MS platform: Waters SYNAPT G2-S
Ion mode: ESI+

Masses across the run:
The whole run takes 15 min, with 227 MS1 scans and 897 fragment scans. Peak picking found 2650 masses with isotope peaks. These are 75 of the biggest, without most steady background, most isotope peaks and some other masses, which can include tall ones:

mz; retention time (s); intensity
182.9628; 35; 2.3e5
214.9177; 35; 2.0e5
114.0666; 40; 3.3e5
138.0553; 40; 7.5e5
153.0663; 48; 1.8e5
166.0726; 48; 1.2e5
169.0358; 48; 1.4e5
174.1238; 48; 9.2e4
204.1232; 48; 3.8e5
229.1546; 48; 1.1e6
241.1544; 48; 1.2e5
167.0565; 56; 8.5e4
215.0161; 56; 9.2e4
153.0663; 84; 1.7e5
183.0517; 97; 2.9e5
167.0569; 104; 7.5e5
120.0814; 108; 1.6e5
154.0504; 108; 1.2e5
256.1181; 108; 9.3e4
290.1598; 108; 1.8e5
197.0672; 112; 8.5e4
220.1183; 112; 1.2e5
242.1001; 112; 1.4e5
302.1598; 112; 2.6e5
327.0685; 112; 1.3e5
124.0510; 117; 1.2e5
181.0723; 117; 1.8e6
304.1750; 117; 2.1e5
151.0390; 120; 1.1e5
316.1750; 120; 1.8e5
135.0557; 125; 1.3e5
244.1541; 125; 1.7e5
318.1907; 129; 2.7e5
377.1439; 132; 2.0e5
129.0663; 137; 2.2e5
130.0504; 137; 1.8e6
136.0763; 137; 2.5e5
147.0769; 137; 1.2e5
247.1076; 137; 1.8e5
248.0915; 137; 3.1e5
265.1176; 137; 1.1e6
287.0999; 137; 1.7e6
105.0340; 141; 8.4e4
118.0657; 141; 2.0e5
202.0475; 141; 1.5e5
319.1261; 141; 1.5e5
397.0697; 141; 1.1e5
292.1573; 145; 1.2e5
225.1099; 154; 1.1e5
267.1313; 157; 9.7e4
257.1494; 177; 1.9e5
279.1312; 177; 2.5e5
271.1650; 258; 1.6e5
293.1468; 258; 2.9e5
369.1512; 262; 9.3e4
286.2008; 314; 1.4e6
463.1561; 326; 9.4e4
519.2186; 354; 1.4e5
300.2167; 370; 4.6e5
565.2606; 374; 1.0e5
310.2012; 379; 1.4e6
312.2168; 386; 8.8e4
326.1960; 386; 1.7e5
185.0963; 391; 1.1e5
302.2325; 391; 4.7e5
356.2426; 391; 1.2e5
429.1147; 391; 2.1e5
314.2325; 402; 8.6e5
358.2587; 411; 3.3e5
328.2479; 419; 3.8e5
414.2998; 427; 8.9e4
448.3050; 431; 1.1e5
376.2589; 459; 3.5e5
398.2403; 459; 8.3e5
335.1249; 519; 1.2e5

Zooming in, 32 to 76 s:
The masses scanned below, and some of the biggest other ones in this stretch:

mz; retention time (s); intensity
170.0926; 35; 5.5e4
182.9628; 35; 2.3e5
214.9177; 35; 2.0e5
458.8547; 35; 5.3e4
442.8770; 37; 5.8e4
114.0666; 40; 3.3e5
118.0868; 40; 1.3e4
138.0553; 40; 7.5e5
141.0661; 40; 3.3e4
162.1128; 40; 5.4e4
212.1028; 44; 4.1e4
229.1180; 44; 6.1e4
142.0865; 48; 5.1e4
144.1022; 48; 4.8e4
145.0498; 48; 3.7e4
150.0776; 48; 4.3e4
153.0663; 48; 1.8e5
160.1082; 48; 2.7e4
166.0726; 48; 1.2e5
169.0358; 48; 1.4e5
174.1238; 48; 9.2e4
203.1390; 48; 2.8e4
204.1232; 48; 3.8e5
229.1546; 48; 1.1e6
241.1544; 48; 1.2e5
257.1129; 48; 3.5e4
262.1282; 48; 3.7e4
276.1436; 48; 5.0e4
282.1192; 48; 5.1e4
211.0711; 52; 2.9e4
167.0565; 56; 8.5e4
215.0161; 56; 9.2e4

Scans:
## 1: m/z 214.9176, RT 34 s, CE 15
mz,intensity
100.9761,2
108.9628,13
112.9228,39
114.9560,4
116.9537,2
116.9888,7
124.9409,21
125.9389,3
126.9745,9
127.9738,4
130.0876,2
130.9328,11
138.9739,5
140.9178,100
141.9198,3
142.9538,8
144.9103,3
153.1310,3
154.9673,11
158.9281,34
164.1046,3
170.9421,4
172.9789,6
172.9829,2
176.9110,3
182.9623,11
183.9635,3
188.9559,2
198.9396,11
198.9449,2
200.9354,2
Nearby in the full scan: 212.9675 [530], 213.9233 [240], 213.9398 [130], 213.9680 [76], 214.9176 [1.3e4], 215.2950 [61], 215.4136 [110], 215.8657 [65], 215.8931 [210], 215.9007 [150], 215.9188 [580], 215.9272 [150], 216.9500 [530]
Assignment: Likely inorganic or metal-containing ion.

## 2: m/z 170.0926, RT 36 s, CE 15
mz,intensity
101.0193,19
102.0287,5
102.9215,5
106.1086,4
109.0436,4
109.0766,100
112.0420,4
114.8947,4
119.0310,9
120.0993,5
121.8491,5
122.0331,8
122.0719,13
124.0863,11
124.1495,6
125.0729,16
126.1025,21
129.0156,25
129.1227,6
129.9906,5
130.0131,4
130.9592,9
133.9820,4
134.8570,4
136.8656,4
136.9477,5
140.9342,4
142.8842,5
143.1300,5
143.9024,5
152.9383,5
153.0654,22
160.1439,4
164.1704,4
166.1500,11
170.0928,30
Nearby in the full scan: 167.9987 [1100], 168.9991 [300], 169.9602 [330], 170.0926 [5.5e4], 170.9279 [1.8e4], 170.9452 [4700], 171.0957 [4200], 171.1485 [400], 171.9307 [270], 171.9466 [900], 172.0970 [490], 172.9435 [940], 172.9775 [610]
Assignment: C7H12N3O2+; most likely C7H11N3O2 as [M+H]+. No structure assigned.
Chance of each structure for C7H11N3O2 [M+H]+: 25% Ipronidazole, CC(C)c1ncc([N+](=O)[O-])n1C; 11% 1-Methyl-L-histidine, Cn1cnc(CC(N)C(=O)O)c1; 8% 3-methylhistidine, Cn1cncc1CC(N)C(=O)O; 56% not listed
Assigned peaks: 109.0766 C6H9N2+ (CH3NO2 lost); 122.0719 C6H8N3+ (CH4O2 lost); 124.0863 C6H10N3+ (CH2O2 lost); 126.1025 C6H12N3+ (CO2 lost); 153.0654 C7H9N2O2+ (NH3 lost); 170.0928 C7H12N3O2+ precursor

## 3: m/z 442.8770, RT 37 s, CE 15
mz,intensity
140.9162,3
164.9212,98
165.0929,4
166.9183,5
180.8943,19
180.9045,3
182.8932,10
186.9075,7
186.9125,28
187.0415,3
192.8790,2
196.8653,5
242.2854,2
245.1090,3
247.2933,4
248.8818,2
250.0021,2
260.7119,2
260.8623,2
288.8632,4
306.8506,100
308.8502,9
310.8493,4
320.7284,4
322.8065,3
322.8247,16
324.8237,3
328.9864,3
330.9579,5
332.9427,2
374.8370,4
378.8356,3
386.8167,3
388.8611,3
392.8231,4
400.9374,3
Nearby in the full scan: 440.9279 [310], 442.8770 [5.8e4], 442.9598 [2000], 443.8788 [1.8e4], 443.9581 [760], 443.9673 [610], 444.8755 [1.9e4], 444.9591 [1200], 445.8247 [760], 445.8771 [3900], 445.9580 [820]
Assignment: Likely inorganic or metal-containing ion.

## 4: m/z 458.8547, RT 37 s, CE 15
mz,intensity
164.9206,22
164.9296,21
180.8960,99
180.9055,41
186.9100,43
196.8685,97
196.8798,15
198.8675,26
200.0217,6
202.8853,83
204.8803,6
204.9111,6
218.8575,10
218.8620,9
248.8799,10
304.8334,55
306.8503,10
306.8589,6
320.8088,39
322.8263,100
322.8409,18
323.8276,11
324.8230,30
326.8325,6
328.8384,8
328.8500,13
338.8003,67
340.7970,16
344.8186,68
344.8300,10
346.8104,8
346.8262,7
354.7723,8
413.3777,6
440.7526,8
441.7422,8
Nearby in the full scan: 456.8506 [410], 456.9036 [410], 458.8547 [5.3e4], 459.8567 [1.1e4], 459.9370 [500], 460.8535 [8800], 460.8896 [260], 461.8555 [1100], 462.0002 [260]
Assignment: Likely inorganic or metal-containing ion.

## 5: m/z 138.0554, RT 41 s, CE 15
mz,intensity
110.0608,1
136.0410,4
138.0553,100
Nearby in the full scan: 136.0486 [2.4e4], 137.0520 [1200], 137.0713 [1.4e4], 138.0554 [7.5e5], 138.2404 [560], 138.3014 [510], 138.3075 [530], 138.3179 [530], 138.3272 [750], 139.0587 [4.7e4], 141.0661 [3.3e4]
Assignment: Composition C7H8NO2+; not identified further. A better scan would help confirm this.

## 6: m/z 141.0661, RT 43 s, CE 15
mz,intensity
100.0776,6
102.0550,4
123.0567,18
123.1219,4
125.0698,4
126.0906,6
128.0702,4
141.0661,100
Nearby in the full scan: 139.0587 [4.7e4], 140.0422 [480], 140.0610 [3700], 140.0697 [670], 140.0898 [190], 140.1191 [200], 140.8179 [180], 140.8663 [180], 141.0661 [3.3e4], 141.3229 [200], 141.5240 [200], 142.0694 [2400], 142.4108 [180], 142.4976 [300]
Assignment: Composition C6H9N2O2+; not identified further. A better scan would help confirm this.

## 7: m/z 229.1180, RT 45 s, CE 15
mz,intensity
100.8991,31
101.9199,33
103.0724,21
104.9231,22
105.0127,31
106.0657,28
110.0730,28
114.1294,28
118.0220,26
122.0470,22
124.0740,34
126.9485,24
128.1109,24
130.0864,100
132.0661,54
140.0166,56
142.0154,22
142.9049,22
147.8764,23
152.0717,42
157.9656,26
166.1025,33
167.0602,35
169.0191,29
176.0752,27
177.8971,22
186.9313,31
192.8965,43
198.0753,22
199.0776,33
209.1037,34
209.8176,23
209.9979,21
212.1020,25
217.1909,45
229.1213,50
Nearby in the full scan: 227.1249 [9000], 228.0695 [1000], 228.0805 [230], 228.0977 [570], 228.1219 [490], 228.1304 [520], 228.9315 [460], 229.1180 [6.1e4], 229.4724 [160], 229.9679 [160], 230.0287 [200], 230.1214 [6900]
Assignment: Tentative composition C10H17N2O4+. A better scan would help confirm this. Much of the strong signal is not assigned to this ion.

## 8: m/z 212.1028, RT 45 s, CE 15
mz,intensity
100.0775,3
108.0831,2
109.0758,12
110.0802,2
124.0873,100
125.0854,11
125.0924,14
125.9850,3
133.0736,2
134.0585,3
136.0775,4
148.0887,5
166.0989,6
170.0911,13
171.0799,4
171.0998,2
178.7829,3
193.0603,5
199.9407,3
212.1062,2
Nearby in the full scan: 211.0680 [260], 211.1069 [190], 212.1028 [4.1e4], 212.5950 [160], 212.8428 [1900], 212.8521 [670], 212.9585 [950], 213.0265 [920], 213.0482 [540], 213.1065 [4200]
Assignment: C9H14N3O3+; most likely C9H13N3O3 as [M+H]+. No structure assigned. Class: Carboxylic acids and derivatives. A better scan would help confirm this.
Assigned peaks: 109.0758 C6H9N2+; 124.0873 C6H10N3+ (C3H4O3 lost); 166.0989 C8H12N3O+ (CH2O2 lost); 170.0911 C7H12N3O2+ (C2H2O lost)

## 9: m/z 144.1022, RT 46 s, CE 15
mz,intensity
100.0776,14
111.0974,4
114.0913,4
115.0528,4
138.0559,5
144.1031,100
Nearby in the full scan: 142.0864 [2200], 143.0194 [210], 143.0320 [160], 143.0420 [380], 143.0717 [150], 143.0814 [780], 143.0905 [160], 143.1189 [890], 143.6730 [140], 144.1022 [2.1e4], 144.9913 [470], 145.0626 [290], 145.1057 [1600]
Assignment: Tentative composition C7H14NO2+.

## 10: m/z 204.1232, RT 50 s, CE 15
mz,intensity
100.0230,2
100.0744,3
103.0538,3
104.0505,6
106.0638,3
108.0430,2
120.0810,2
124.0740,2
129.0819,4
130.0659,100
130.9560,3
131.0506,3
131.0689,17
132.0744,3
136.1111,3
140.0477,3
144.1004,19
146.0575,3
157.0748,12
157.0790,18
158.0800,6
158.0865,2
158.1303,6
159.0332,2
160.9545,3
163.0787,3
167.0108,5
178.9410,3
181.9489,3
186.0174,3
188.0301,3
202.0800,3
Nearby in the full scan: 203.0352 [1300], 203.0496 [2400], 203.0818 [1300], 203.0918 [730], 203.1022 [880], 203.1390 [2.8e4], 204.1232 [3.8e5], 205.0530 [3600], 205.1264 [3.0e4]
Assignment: Tentative composition C9H18NO4+. A better scan would help confirm this.

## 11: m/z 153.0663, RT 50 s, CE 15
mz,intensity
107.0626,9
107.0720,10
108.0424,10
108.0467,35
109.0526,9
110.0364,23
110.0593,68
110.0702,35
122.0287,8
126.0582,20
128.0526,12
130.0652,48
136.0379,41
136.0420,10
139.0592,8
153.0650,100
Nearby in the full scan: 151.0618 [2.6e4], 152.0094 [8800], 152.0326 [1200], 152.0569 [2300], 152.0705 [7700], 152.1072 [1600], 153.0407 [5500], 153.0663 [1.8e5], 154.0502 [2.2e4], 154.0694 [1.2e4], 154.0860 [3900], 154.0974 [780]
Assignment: C7H9N2O2+; most likely C7H8N2O2 as [M+H]+. No structure assigned.

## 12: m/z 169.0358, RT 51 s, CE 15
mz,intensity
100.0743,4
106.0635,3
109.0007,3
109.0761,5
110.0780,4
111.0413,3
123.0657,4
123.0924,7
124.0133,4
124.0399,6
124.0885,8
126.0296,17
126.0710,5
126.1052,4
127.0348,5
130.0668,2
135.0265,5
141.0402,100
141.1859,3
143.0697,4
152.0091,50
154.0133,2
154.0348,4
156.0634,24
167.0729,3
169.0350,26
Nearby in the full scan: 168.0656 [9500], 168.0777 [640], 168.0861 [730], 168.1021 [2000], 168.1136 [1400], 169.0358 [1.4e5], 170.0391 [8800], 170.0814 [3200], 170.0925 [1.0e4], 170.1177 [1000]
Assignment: [M+H]+ of C5H4N4O3; best candidate, uncertain: Uric acid, O=c1[nH]c(=O)c2[nH]c(O)nc2[nH]1. Class: Imidazopyrimidines.
Chance of each structure for C5H4N4O3 [M+H]+: 61% Uric acid, O=c1[nH]c(=O)c2[nH]c(O)nc2[nH]1; 39% not listed
Assigned peaks: 126.0296 C4H4N3O2+ (HNCO lost); 141.0402 C4H5N4O2+ (CO lost); 169.0350 C5H5N4O3+ precursor

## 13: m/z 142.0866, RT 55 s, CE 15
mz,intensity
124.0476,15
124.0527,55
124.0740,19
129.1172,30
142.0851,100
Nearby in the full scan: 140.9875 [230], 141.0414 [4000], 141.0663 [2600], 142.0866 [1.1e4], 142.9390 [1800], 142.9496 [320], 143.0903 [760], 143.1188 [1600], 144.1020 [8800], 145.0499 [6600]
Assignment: Composition C7H12NO2+; not identified further.

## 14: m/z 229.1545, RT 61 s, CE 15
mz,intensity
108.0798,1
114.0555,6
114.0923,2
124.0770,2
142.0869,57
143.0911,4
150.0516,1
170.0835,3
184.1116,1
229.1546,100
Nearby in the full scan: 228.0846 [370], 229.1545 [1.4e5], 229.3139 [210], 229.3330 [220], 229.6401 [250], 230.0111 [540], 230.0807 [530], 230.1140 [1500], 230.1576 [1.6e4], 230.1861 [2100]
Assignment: [M]+ of C11H21N2O3; best candidate, uncertain: Tmap, CC(C(=O)N1CCCC1C(=O)[O-])[N+](C)(C)C.
Chance of each structure: 66% Tmap, CC(C(=O)N1CCCC1C(=O)[O-])[N+](C)(C)C as [M]+; 3% C[N+](C)(C)CCC(=O)N1CCCC1C(=O)O as [M]+ (in silico); 31% not listed
Assigned peaks: 114.0555 C5H8NO2+; 142.0869 C7H12NO2+ (C4H9NO lost); 229.1546 C11H21N2O3+ precursor

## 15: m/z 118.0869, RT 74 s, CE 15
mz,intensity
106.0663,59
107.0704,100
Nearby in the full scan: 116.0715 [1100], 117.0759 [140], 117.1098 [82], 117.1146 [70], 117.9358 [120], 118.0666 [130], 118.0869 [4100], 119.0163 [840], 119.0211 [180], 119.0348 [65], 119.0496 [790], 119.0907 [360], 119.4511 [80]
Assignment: Tentative composition C5H12NO2+. A better scan would help confirm this. Much of the strong signal is not assigned to this ion.

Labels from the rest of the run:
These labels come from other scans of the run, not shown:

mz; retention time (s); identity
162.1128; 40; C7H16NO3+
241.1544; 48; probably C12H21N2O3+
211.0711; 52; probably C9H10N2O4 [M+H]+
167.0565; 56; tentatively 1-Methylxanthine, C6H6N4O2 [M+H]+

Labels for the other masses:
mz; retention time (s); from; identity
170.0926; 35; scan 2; probably C7H11N3O2 [M+H]+
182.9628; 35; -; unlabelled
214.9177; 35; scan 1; probably an inorganic or metal-containing ion
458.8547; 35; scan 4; probably an inorganic or metal-containing ion
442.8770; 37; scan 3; probably an inorganic or metal-containing ion
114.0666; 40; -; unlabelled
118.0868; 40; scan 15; tentatively C5H12NO2+ (the spectrum may be mixed)
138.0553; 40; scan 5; probably C7H8NO2+
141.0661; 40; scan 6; probably C6H9N2O2+
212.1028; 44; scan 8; probably C9H13N3O3 [M+H]+
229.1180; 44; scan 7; tentatively C10H17N2O4+ (the spectrum may be mixed)
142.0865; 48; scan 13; probably C7H12NO2+
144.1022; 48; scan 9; tentatively C7H14NO2+
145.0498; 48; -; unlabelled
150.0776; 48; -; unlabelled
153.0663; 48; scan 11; probably C7H8N2O2 [M+H]+
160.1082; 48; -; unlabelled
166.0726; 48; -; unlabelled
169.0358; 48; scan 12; tentatively Uric acid, C5H4N4O3 [M+H]+
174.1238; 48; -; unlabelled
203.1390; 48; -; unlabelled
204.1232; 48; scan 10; tentatively C9H18NO4+
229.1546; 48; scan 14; tentatively Tmap, C11H21N2O3 [M]+
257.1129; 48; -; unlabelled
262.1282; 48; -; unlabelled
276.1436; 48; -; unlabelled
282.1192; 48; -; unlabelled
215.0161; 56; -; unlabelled